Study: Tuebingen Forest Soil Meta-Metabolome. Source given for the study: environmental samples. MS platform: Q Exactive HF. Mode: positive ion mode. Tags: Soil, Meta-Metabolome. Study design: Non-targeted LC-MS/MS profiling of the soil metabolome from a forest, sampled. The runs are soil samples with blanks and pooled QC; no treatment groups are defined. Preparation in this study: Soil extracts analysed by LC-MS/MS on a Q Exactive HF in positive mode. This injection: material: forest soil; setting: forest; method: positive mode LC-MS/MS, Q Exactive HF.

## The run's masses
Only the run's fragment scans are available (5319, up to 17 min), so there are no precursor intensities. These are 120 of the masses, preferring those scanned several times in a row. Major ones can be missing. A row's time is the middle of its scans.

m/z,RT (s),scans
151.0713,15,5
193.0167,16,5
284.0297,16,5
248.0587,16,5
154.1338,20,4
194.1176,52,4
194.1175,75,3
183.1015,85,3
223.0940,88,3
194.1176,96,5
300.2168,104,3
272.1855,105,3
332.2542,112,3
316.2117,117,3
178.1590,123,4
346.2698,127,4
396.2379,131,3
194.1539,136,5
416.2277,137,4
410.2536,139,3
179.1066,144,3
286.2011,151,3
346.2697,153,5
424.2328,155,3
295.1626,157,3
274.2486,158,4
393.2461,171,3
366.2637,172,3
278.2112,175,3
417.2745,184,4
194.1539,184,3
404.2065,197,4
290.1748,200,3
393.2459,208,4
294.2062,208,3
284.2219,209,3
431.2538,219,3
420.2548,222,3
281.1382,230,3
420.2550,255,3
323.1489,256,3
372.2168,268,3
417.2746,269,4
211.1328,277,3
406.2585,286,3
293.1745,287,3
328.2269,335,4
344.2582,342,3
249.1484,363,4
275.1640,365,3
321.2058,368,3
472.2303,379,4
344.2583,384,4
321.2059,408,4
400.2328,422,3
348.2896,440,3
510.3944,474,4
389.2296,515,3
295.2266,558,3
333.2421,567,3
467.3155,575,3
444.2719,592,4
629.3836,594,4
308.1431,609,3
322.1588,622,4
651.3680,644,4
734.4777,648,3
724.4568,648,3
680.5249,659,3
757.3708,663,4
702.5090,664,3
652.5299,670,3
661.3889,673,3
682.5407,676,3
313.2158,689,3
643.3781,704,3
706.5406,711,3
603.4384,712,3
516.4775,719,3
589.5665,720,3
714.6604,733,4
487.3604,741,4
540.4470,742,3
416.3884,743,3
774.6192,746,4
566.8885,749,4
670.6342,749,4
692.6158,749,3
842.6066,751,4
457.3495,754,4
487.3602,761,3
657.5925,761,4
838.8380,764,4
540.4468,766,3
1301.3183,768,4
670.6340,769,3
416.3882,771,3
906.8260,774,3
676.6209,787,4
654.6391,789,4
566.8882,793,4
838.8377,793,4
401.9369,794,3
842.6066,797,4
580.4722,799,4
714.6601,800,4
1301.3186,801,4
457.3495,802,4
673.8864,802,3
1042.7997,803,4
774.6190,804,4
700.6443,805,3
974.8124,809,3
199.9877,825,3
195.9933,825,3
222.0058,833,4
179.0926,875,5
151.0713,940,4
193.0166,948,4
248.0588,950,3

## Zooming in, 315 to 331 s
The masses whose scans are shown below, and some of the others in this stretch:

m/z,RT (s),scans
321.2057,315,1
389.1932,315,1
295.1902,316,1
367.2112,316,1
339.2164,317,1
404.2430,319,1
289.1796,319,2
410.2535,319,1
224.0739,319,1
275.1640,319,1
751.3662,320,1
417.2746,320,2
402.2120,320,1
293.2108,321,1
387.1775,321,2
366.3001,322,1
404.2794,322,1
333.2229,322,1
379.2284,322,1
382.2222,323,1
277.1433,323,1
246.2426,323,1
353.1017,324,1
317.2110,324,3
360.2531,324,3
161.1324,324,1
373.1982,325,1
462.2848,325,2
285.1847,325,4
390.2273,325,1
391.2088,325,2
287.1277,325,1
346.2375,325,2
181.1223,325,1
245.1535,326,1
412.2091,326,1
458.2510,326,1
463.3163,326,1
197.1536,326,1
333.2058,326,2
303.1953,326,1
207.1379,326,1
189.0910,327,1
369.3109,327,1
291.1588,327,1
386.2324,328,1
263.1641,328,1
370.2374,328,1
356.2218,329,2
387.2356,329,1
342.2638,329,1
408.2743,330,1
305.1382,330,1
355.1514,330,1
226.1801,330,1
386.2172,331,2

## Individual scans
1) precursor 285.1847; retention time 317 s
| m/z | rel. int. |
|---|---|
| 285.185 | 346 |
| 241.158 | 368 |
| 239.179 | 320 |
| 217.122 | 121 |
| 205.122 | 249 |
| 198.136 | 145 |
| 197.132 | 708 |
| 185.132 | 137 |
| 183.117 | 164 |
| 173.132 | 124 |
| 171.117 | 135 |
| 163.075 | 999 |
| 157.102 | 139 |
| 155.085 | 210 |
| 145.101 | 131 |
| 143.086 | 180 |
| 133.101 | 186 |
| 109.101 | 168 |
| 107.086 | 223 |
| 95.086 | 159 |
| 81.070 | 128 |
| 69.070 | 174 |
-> Ion formula C19H25O2+; adduct and structure open.
Peak assignments:
- m/z 285.185 C19H25O2+ precursor
- m/z 241.158 C17H21O+
- m/z 239.179 C18H23+
- m/z 217.122 C14H17O2+
- m/z 205.122 C13H17O2+
- m/z 197.132 C15H17+
- m/z 185.132 C14H17+
- m/z 183.117 C14H15+
- m/z 171.117 C13H15+
- m/z 163.075 C10H11O2+
- m/z 157.102 C12H13+
- m/z 155.085 C12H11+
- m/z 143.086 C11H11+
- m/z 109.101 C8H13+
- m/z 107.086 C8H11+
- m/z 95.086 C7H11+
- m/z 81.070 C6H9+
- m/z 69.070 C5H9+

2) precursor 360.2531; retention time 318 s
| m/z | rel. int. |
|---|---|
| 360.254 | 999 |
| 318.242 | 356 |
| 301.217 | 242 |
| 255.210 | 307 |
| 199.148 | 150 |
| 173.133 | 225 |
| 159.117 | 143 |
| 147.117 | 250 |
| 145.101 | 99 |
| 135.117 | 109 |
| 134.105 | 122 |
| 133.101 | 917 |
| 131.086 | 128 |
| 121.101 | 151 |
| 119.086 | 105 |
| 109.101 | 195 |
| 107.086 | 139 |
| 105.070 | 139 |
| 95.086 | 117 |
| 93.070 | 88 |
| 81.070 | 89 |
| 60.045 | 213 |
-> Likely formula C22H33NO3 ([M+H]+, ion C22H34NO3+).
Peak assignments:
- m/z 360.254 C22H34NO3+ precursor
- m/z 318.242 C20H32NO2+
- m/z 301.217 C20H29O2+
- m/z 255.210 C19H27+
- m/z 199.148 C15H19+
- m/z 119.086 C9H11+
- m/z 109.101 C8H13+
- m/z 107.086 C8H11+
- m/z 105.070 C8H9+
- m/z 95.086 C7H11+
- m/z 93.070 C7H9+
- m/z 81.070 C6H9+
- m/z 60.045 C2H6NO+

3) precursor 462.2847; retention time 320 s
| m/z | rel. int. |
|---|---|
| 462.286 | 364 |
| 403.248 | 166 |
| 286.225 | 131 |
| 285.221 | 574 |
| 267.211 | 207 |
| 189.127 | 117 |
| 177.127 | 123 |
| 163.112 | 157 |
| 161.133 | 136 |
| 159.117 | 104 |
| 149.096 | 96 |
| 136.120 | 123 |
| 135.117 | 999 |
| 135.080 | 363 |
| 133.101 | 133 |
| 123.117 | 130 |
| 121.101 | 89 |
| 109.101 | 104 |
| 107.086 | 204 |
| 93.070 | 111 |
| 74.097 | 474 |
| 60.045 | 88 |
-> Best ion formula, uncertain: C26H40NO6+.
Peak assignments:
- m/z 462.286 C26H40NO6+ precursor
- m/z 403.248 C24H35O5+
- m/z 285.221 C20H29O+
- m/z 267.211 C20H27+
- m/z 189.127 C13H17O+
- m/z 177.127 C12H17O+
- m/z 163.112 C11H15O+
- m/z 161.133 C12H17+
- m/z 135.080 C9H11O+
- m/z 109.101 C8H13+
- m/z 107.086 C8H11+
- m/z 93.070 C7H9+
- m/z 74.097 C4H12N+
- m/z 60.045 C2H6NO+

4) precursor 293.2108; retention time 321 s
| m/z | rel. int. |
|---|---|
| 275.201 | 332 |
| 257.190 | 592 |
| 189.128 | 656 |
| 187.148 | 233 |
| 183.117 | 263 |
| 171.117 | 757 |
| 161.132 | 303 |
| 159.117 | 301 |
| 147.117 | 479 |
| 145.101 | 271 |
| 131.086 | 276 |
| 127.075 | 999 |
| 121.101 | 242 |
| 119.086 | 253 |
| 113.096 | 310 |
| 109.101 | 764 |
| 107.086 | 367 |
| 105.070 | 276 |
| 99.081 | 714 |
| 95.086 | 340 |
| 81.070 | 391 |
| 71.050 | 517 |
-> Ion formula C18H29O3+; adduct and structure open.
Peak assignments:
- m/z 275.201 C18H27O2+
- m/z 257.190 C18H25O+
- m/z 189.128 C13H17O+
- m/z 187.148 C14H19+
- m/z 161.132 C12H17+
- m/z 127.075 C7H11O2+
- m/z 119.086 C9H11+
- m/z 113.096 C7H13O+
- m/z 109.101 C8H13+
- m/z 107.086 C8H11+
- m/z 105.070 C8H9+
- m/z 99.081 C6H11O+
- m/z 95.086 C7H11+
- m/z 81.070 C6H9+
- m/z 71.050 C4H7O+

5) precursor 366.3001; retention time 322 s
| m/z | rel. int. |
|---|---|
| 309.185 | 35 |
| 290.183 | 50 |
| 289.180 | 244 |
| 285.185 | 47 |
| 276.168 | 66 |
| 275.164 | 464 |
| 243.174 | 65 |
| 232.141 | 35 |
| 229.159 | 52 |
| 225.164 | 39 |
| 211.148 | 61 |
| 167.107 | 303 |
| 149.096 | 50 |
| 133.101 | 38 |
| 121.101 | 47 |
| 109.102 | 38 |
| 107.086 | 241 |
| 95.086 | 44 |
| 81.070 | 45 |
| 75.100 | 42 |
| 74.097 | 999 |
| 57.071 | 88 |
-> Ion formula C22H40NO3+; adduct and structure open.
Peak assignments:
- m/z 167.107 C10H15O2+
- m/z 107.086 C8H11+
- m/z 95.086 C7H11+
- m/z 81.070 C6H9+
- m/z 74.097 C4H12N+
- m/z 57.071 C4H9+

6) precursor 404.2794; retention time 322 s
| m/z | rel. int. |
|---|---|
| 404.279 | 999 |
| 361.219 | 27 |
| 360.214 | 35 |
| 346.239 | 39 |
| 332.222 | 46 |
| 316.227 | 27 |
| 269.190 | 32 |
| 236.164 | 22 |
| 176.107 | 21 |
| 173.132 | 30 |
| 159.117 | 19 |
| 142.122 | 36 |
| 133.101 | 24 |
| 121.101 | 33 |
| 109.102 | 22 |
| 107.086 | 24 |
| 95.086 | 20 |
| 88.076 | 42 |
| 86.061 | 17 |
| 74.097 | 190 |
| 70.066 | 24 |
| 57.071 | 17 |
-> Best ion formula, uncertain: C24H38NO4+.
Peak assignments:
- m/z 404.279 C24H38NO4+ precursor
- m/z 346.239 C21H32NO3+
- m/z 332.222 C20H30NO3+
- m/z 316.227 C20H30NO2+
- m/z 269.190 C19H25O+
- m/z 236.164 C14H22NO2+
- m/z 176.107 C11H14NO+
- m/z 142.122 C8H16NO+
- m/z 109.102 C8H13+
- m/z 107.086 C8H11+
- m/z 95.086 C7H11+
- m/z 88.076 C4H10NO+
- m/z 86.061 C4H8NO+
- m/z 74.097 C4H12N+
- m/z 70.066 C4H8N+
- m/z 57.071 C4H9+

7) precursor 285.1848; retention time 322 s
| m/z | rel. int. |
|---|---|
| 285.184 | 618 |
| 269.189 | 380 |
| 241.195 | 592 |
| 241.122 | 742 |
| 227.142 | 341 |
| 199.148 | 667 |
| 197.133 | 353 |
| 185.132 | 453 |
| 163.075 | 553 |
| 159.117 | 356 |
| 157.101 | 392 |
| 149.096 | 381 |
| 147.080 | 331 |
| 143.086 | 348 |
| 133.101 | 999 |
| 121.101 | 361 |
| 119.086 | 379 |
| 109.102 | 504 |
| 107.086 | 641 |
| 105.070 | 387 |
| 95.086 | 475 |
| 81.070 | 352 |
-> Ion formula C19H25O2+; adduct and structure open.
Peak assignments:
- m/z 285.184 C19H25O2+ precursor
- m/z 241.195 C18H25+
- m/z 241.122 C16H17O2+
- m/z 199.148 C15H19+
- m/z 197.133 C15H17+
- m/z 185.132 C14H17+
- m/z 163.075 C10H11O2+
- m/z 157.101 C12H13+
- m/z 147.080 C10H11O+
- m/z 143.086 C11H11+
- m/z 119.086 C9H11+
- m/z 109.102 C8H13+
- m/z 107.086 C8H11+
- m/z 105.070 C8H9+
- m/z 95.086 C7H11+
- m/z 81.070 C6H9+

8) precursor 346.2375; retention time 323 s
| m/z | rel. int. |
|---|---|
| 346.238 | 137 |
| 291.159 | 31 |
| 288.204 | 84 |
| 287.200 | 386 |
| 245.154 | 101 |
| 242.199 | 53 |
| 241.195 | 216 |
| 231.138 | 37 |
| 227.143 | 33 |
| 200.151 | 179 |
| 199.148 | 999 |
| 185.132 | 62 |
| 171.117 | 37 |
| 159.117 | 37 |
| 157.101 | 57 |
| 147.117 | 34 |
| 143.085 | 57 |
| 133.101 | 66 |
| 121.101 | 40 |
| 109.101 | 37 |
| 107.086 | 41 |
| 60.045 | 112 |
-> Ion formula C21H32NO3+; adduct and structure open.
Peak assignments:
- m/z 346.238 C21H32NO3+ precursor
- m/z 287.200 C19H27O2+
- m/z 245.154 C16H21O2+
- m/z 241.195 C18H25+
- m/z 199.148 C15H19+
- m/z 185.132 C14H17+
- m/z 157.101 C12H13+
- m/z 143.085 C11H11+
- m/z 107.086 C8H11+
- m/z 60.045 C2H6NO+

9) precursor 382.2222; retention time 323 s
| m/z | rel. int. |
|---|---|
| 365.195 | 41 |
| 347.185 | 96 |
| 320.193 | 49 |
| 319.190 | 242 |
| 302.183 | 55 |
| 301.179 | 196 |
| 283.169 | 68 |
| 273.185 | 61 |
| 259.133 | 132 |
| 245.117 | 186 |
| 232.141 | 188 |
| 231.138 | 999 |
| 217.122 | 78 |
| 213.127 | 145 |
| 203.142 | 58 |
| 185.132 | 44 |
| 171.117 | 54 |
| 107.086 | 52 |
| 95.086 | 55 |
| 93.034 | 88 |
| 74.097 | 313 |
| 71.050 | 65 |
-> Ion formula C20H32NO6+; adduct and structure open.
Peak assignments:
- m/z 319.190 C19H27O4+
- m/z 301.179 C19H25O3+
- m/z 283.169 C19H23O2+
- m/z 273.185 C18H25O2+
- m/z 231.138 C15H19O2+
- m/z 217.122 C14H17O2+
- m/z 185.132 C14H17+
- m/z 171.117 C13H15+
- m/z 107.086 C8H11+
- m/z 95.086 C7H11+
- m/z 93.034 C6H5O+
- m/z 71.050 C4H7O+

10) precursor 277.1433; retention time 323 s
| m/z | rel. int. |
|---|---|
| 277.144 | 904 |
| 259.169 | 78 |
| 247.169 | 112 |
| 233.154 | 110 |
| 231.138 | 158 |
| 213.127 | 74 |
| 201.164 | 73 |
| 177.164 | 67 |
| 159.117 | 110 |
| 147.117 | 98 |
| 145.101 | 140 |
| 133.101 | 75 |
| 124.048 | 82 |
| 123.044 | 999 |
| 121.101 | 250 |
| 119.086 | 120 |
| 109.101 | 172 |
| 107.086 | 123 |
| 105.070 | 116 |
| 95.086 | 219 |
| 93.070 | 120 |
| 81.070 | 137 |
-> Best ion formula, uncertain: C16H21O4+.
Peak assignments:
- m/z 277.144 C16H21O4+ precursor
- m/z 233.154 C15H21O2+
- m/z 231.138 C15H19O2+
- m/z 213.127 C15H17O+
- m/z 177.164 C13H21+
- m/z 123.044 C7H7O2+
- m/z 119.086 C9H11+
- m/z 109.101 C8H13+
- m/z 107.086 C8H11+
- m/z 105.070 C8H9+
- m/z 95.086 C7H11+
- m/z 93.070 C7H9+
- m/z 81.070 C6H9+

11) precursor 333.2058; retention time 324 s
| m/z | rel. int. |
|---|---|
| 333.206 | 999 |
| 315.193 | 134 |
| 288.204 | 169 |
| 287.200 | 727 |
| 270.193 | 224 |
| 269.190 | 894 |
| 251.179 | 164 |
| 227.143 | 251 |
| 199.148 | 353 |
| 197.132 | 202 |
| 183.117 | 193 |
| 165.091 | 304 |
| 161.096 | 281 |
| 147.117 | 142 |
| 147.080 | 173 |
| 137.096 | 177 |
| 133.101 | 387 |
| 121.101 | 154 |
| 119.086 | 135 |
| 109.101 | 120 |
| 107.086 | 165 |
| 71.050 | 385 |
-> Likely formula C20H28O4 ([M+H]+, ion C20H29O4+).
Peak assignments:
- m/z 333.206 C20H29O4+ precursor
- m/z 287.200 C19H27O2+
- m/z 269.190 C19H25O+
- m/z 251.179 C19H23+
- m/z 227.143 C16H19O+
- m/z 199.148 C15H19+
- m/z 197.132 C15H17+
- m/z 183.117 C14H15+
- m/z 165.091 C10H13O2+
- m/z 161.096 C11H13O+
- m/z 147.080 C10H11O+
- m/z 137.096 C9H13O+
- m/z 119.086 C9H11+
- m/z 109.101 C8H13+
- m/z 107.086 C8H11+
- m/z 71.050 C4H7O+

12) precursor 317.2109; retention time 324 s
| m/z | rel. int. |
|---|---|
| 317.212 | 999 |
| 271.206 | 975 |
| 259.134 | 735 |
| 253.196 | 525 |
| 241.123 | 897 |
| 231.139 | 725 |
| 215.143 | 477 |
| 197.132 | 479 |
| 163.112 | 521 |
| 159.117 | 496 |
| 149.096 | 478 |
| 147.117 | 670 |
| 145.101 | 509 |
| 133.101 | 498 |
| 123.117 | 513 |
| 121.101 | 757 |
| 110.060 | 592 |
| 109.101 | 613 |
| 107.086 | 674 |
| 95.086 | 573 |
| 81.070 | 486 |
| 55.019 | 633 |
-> Ion formula C20H29O3+; adduct and structure open.
Peak assignments:
- m/z 317.212 C20H29O3+ precursor
- m/z 271.206 C19H27O+
- m/z 259.134 C16H19O3+
- m/z 253.196 C19H25+
- m/z 231.139 C15H19O2+
- m/z 215.143 C15H19O+
- m/z 197.132 C15H17+
- m/z 163.112 C11H15O+
- m/z 109.101 C8H13+
- m/z 107.086 C8H11+
- m/z 95.086 C7H11+
- m/z 81.070 C6H9+
- m/z 55.019 C3H3O+

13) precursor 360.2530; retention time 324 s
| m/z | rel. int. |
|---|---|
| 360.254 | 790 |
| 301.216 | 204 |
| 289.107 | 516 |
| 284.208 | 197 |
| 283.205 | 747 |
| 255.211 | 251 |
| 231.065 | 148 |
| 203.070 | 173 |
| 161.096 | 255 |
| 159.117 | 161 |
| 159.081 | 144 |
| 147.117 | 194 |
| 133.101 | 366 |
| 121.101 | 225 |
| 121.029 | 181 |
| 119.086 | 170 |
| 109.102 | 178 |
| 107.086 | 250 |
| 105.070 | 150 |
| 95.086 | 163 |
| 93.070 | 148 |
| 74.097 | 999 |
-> Ion formula C22H34NO3+; adduct and structure open.
Peak assignments:
- m/z 360.254 C22H34NO3+ precursor
- m/z 255.211 C19H27+
- m/z 203.070 C12H11O3+
- m/z 161.096 C11H13O+
- m/z 159.081 C11H11O+
- m/z 121.029 C7H5O2+
- m/z 119.086 C9H11+
- m/z 109.102 C8H13+
- m/z 107.086 C8H11+
- m/z 105.070 C8H9+
- m/z 95.086 C7H11+
- m/z 93.070 C7H9+

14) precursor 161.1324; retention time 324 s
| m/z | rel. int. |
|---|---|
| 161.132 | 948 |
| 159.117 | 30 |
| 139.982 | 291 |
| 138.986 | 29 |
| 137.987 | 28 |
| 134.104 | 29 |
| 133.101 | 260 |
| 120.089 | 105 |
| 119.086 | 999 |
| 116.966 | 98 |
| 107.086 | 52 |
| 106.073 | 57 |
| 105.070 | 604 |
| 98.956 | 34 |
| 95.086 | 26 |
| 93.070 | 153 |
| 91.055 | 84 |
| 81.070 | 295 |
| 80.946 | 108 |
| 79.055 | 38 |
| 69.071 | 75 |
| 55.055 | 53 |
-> Ion formula C12H17+; adduct and structure open.
Peak assignments:
- m/z 161.132 C12H17+ precursor
- m/z 119.086 C9H11+
- m/z 107.086 C8H11+
- m/z 105.070 C8H9+
- m/z 93.070 C7H9+
- m/z 91.055 C7H7+
- m/z 81.070 C6H9+
- m/z 69.071 C5H9+
- m/z 55.055 C4H7+

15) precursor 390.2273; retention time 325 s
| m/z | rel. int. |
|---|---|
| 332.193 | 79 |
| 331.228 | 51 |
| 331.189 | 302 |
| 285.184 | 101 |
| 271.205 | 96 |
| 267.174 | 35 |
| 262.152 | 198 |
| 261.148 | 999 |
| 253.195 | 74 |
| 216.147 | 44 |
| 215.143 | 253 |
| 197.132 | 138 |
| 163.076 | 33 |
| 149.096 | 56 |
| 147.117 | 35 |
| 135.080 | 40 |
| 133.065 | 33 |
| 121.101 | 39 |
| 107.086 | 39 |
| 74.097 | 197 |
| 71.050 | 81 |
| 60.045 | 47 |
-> Likely formula C22H28O5 ([M+NH4]+, ion C22H32NO5+).
Peak assignments:
- m/z 331.228 C21H31O3+
- m/z 285.184 C19H25O2+
- m/z 271.205 C19H27O+
- m/z 261.148 C16H21O3+
- m/z 253.195 C19H25+
- m/z 215.143 C15H19O+
- m/z 197.132 C15H17+
- m/z 135.080 C9H11O+
- m/z 71.050 C4H7O+

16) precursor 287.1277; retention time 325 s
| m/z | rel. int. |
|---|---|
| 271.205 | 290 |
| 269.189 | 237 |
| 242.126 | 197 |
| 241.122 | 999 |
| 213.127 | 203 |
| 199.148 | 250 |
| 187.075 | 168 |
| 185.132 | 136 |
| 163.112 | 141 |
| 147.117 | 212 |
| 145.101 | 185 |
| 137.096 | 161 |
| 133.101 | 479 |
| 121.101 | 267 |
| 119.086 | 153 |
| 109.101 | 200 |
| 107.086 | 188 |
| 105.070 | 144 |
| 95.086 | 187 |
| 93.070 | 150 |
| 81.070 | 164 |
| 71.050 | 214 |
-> Ion formula C17H19O4+; adduct and structure open.
Peak assignments:
- m/z 241.122 C16H17O2+
- m/z 213.127 C15H17O+
- m/z 199.148 C15H19+
- m/z 187.075 C12H11O2+
- m/z 185.132 C14H17+
- m/z 163.112 C11H15O+
- m/z 137.096 C9H13O+
- m/z 119.086 C9H11+
- m/z 109.101 C8H13+
- m/z 107.086 C8H11+
- m/z 105.070 C8H9+
- m/z 95.086 C7H11+
- m/z 93.070 C7H9+
- m/z 81.070 C6H9+
- m/z 71.050 C4H7O+

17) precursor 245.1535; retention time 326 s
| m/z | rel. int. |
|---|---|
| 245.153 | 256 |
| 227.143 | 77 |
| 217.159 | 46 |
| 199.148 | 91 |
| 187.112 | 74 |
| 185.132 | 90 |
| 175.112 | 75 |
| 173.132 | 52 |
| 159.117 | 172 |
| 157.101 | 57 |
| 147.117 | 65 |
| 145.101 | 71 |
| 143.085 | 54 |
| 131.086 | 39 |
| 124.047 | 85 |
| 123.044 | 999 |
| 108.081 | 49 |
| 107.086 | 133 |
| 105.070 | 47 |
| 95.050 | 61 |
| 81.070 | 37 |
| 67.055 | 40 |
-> Ion formula C16H21O2+; adduct and structure open.
Peak assignments:
- m/z 245.153 C16H21O2+ precursor
- m/z 227.143 C16H19O+
- m/z 217.159 C15H21O+
- m/z 199.148 C15H19+
- m/z 187.112 C13H15O+
- m/z 185.132 C14H17+
- m/z 175.112 C12H15O+
- m/z 157.101 C12H13+
- m/z 143.085 C11H11+
- m/z 123.044 C7H7O2+
- m/z 107.086 C8H11+
- m/z 105.070 C8H9+
- m/z 95.050 C6H7O+

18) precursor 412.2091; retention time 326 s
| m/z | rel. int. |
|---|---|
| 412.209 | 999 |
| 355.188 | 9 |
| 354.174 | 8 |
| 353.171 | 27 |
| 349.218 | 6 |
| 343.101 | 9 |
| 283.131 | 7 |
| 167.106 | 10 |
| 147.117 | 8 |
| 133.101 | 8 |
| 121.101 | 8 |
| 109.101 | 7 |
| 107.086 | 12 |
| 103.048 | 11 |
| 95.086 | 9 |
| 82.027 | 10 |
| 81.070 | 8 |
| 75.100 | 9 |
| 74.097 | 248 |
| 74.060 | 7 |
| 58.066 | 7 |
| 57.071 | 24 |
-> Ion formula C22H31NNaO5+; adduct and structure open. Another ion of the same compound would help confirm this.
Peak assignments:
- m/z 412.209 C22H31NNaO5+ precursor
- m/z 167.106 C10H15O2+
- m/z 107.086 C8H11+
- m/z 82.027 C2H5NNaO+
- m/z 74.097 C4H12N+
- m/z 57.071 C4H9+

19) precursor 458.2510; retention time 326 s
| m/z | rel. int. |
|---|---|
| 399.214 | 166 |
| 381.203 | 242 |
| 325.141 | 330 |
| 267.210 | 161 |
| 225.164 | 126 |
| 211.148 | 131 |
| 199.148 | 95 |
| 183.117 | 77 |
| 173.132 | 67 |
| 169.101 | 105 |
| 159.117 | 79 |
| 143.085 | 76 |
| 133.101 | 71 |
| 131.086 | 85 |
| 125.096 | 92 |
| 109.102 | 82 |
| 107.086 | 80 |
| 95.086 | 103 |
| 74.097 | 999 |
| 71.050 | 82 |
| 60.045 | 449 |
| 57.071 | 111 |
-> Ion formula C24H37NNaO6+; adduct and structure open. Another ion of the same compound would help confirm this.
Peak assignments:
- m/z 399.214 C22H32NaO5+
- m/z 325.141 C18H22NaO4+
- m/z 267.210 C20H27+
- m/z 225.164 C17H21+
- m/z 211.148 C16H19+
- m/z 199.148 C15H19+
- m/z 183.117 C14H15+
- m/z 169.101 C13H13+
- m/z 143.085 C11H11+
- m/z 125.096 C8H13O+
- m/z 109.102 C8H13+
- m/z 107.086 C8H11+
- m/z 95.086 C7H11+
- m/z 74.097 C4H12N+
- m/z 71.050 C4H7O+
- m/z 60.045 C2H6NO+
- m/z 57.071 C4H9+

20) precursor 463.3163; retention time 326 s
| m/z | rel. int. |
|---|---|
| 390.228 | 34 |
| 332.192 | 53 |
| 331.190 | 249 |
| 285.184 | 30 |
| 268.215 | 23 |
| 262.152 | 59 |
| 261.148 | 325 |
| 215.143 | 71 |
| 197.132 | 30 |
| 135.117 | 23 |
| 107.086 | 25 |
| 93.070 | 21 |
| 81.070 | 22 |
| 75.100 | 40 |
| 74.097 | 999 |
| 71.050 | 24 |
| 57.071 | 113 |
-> Best ion formula, uncertain: C26H43N2O5+. Another ion of the same compound would help confirm this.
Peak assignments:
- m/z 331.190 C20H27O4+
- m/z 261.148 C16H21O3+
- m/z 215.143 C15H19O+
- m/z 74.097 C4H12N+
- m/z 57.071 C4H9+

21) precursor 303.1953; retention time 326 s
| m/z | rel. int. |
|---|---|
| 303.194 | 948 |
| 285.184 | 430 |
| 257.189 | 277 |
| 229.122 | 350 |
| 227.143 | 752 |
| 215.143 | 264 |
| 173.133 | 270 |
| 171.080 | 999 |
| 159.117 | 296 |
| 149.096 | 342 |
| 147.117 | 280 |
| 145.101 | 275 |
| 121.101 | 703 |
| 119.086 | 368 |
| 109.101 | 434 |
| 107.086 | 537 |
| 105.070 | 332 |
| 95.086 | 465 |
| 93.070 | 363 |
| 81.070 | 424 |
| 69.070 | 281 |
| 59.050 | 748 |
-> Ion formula C19H27O3+; adduct and structure open.
Peak assignments:
- m/z 303.194 C19H27O3+ precursor
- m/z 229.122 C15H17O2+
- m/z 227.143 C16H19O+
- m/z 215.143 C15H19O+
- m/z 171.080 C12H11O+
- m/z 119.086 C9H11+
- m/z 109.101 C8H13+
- m/z 107.086 C8H11+
- m/z 105.070 C8H9+
- m/z 95.086 C7H11+
- m/z 93.070 C7H9+
- m/z 81.070 C6H9+
- m/z 69.070 C5H9+
- m/z 59.050 C3H7O+

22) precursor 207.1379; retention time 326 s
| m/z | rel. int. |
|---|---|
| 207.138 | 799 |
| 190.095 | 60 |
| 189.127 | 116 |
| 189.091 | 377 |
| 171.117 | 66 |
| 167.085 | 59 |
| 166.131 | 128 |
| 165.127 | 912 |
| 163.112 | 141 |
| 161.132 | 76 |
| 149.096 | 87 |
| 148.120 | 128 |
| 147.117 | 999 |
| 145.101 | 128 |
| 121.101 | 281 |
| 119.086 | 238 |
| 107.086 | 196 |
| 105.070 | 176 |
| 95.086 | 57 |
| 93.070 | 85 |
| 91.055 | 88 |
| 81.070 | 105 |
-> Ion formula C13H19O2+; adduct and structure open.
Peak assignments:
- m/z 207.138 C13H19O2+ precursor
- m/z 189.127 C13H17O+
- m/z 171.117 C13H15+
- m/z 165.127 C11H17O+
- m/z 163.112 C11H15O+
- m/z 161.132 C12H17+
- m/z 119.086 C9H11+
- m/z 107.086 C8H11+
- m/z 105.070 C8H9+
- m/z 95.086 C7H11+
- m/z 93.070 C7H9+
- m/z 91.055 C7H7+
- m/z 81.070 C6H9+

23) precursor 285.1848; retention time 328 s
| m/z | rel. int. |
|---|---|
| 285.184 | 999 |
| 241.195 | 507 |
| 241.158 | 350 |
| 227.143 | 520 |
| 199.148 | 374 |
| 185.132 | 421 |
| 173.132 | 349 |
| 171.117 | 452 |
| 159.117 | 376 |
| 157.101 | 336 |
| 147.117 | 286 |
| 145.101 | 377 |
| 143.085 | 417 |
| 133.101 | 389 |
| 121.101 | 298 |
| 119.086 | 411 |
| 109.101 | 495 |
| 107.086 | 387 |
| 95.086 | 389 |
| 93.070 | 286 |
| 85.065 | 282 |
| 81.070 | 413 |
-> Ion formula C19H25O2+; adduct and structure open.
Peak assignments:
- m/z 285.184 C19H25O2+ precursor
- m/z 241.195 C18H25+
- m/z 241.158 C17H21O+
- m/z 227.143 C16H19O+
- m/z 199.148 C15H19+
- m/z 185.132 C14H17+
- m/z 171.117 C13H15+
- m/z 157.101 C12H13+
- m/z 143.085 C11H11+
- m/z 119.086 C9H11+
- m/z 109.101 C8H13+
- m/z 107.086 C8H11+
- m/z 95.086 C7H11+
- m/z 93.070 C7H9+
- m/z 85.065 C5H9O+
- m/z 81.070 C6H9+

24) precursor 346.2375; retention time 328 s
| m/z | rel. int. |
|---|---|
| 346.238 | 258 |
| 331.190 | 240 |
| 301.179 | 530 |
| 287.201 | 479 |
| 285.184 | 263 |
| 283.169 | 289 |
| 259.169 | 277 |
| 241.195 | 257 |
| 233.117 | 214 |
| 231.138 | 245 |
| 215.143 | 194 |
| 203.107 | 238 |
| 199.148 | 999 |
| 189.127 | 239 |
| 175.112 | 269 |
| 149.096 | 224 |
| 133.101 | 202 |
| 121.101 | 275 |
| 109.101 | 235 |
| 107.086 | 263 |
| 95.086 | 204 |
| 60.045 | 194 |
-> Ion formula C21H32NO3+; adduct and structure open.
Peak assignments:
- m/z 346.238 C21H32NO3+ precursor
- m/z 287.201 C19H27O2+
- m/z 283.169 C19H23O2+
- m/z 259.169 C17H23O2+
- m/z 241.195 C18H25+
- m/z 233.117 C14H17O3+
- m/z 231.138 C15H19O2+
- m/z 215.143 C15H19O+
- m/z 203.107 C13H15O2+
- m/z 199.148 C15H19+
- m/z 189.127 C13H17O+
- m/z 175.112 C12H15O+
- m/z 109.101 C8H13+
- m/z 107.086 C8H11+
- m/z 95.086 C7H11+
- m/z 60.045 C2H6NO+

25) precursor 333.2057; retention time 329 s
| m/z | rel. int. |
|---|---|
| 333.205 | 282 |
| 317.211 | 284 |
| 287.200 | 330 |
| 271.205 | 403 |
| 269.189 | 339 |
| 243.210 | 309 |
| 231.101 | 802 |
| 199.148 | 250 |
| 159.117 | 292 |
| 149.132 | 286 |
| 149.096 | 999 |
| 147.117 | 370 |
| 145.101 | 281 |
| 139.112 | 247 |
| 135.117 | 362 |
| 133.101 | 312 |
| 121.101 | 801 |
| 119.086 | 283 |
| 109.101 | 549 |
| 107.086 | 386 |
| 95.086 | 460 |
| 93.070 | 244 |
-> Ion formula C20H29O4+; adduct and structure open.
Peak assignments:
- m/z 333.205 C20H29O4+ precursor
- m/z 287.200 C19H27O2+
- m/z 243.210 C18H27+
- m/z 231.101 C14H15O3+
- m/z 199.148 C15H19+
- m/z 149.132 C11H17+
- m/z 139.112 C9H15O+
- m/z 119.086 C9H11+
- m/z 109.101 C8H13+
- m/z 107.086 C8H11+
- m/z 95.086 C7H11+
- m/z 93.070 C7H9+

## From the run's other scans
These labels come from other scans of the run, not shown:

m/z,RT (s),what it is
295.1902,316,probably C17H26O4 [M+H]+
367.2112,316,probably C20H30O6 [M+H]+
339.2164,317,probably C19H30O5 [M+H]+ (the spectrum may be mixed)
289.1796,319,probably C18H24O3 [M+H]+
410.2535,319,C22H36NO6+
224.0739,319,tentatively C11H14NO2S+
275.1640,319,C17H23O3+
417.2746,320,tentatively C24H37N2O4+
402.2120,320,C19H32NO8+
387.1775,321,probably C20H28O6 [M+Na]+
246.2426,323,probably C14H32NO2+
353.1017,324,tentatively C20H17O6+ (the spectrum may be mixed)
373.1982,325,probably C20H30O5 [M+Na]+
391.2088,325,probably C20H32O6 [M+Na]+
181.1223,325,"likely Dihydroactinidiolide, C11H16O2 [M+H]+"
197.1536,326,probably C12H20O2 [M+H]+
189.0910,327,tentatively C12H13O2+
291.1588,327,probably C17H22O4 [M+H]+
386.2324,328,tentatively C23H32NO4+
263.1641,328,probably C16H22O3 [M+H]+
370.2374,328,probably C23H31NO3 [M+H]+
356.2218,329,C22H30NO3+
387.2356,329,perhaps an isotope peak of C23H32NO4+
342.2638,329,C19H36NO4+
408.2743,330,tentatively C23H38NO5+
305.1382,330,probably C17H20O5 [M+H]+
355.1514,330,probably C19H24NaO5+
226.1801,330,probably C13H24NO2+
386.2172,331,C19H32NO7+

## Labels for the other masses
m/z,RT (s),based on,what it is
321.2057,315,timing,probably [M+H-H2O]+ of the molecule that gives 339.2164 (C19H30O5)
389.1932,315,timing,probably [M+Na]+ of the molecule that gives 367.2112 (C20H30O6)
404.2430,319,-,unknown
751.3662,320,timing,probably [2M+Na]+ of the molecule that gives 387.1775 (C20H28O6)
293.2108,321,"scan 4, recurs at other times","C18H29O3+ (perhaps background, or a peak's tail)"
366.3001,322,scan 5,C22H40NO3+
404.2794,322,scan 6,tentatively C24H38NO4+
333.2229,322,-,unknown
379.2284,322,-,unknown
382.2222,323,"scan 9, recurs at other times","C20H32NO6+ (perhaps background, or a peak's tail)"
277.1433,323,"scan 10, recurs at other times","tentatively C16H21O4+ (perhaps background, or a peak's tail)"
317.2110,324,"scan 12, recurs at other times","C20H29O3+ (perhaps background, or a peak's tail)"
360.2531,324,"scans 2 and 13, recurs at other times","probably C22H33NO3 [M+H]+ (perhaps background, or a peak's tail)"
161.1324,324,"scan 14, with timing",probably [M+H-2H2O]+ of the molecule that gives 197.1536 (C12H20O2)
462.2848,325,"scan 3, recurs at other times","tentatively C26H40NO6+ (perhaps background, or a peak's tail)"
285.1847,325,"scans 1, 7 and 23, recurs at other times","C19H25O2+ (perhaps background, or a peak's tail)"
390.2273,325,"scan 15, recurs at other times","probably C22H28O5 [M+NH4]+ (perhaps background, or a peak's tail)"
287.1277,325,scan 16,C17H19O4+
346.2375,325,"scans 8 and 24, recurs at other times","C21H32NO3+ (perhaps background, or a peak's tail)"
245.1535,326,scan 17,C16H21O2+
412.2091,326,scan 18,probably C22H31NNaO5+
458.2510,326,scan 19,probably C24H37NNaO6+
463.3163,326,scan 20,tentatively C26H43N2O5+
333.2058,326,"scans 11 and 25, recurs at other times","probably C20H28O4 [M+H]+ (perhaps background, or a peak's tail)"
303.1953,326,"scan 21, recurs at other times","C19H27O3+ (perhaps background, or a peak's tail)"
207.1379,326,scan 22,C13H19O2+
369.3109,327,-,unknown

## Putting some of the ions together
- At 316 s, 2 masses probably come from one molecule, C20H30O6: 367.2112 [M+H]+ and 389.1932 [M+Na]+.
- At 317 s, 2 masses probably come from one molecule, C19H30O5: 339.2164 [M+H]+ and 321.2057 [M+H-H2O]+.
- At 321 s, 2 masses probably come from one molecule, C20H28O6: 387.1775 [M+Na]+ and 751.3662 [2M+Na]+.
- At 326 s, 2 masses probably come from one molecule, C12H20O2: 197.1536 [M+H]+ and 161.1324 [M+H-2H2O]+.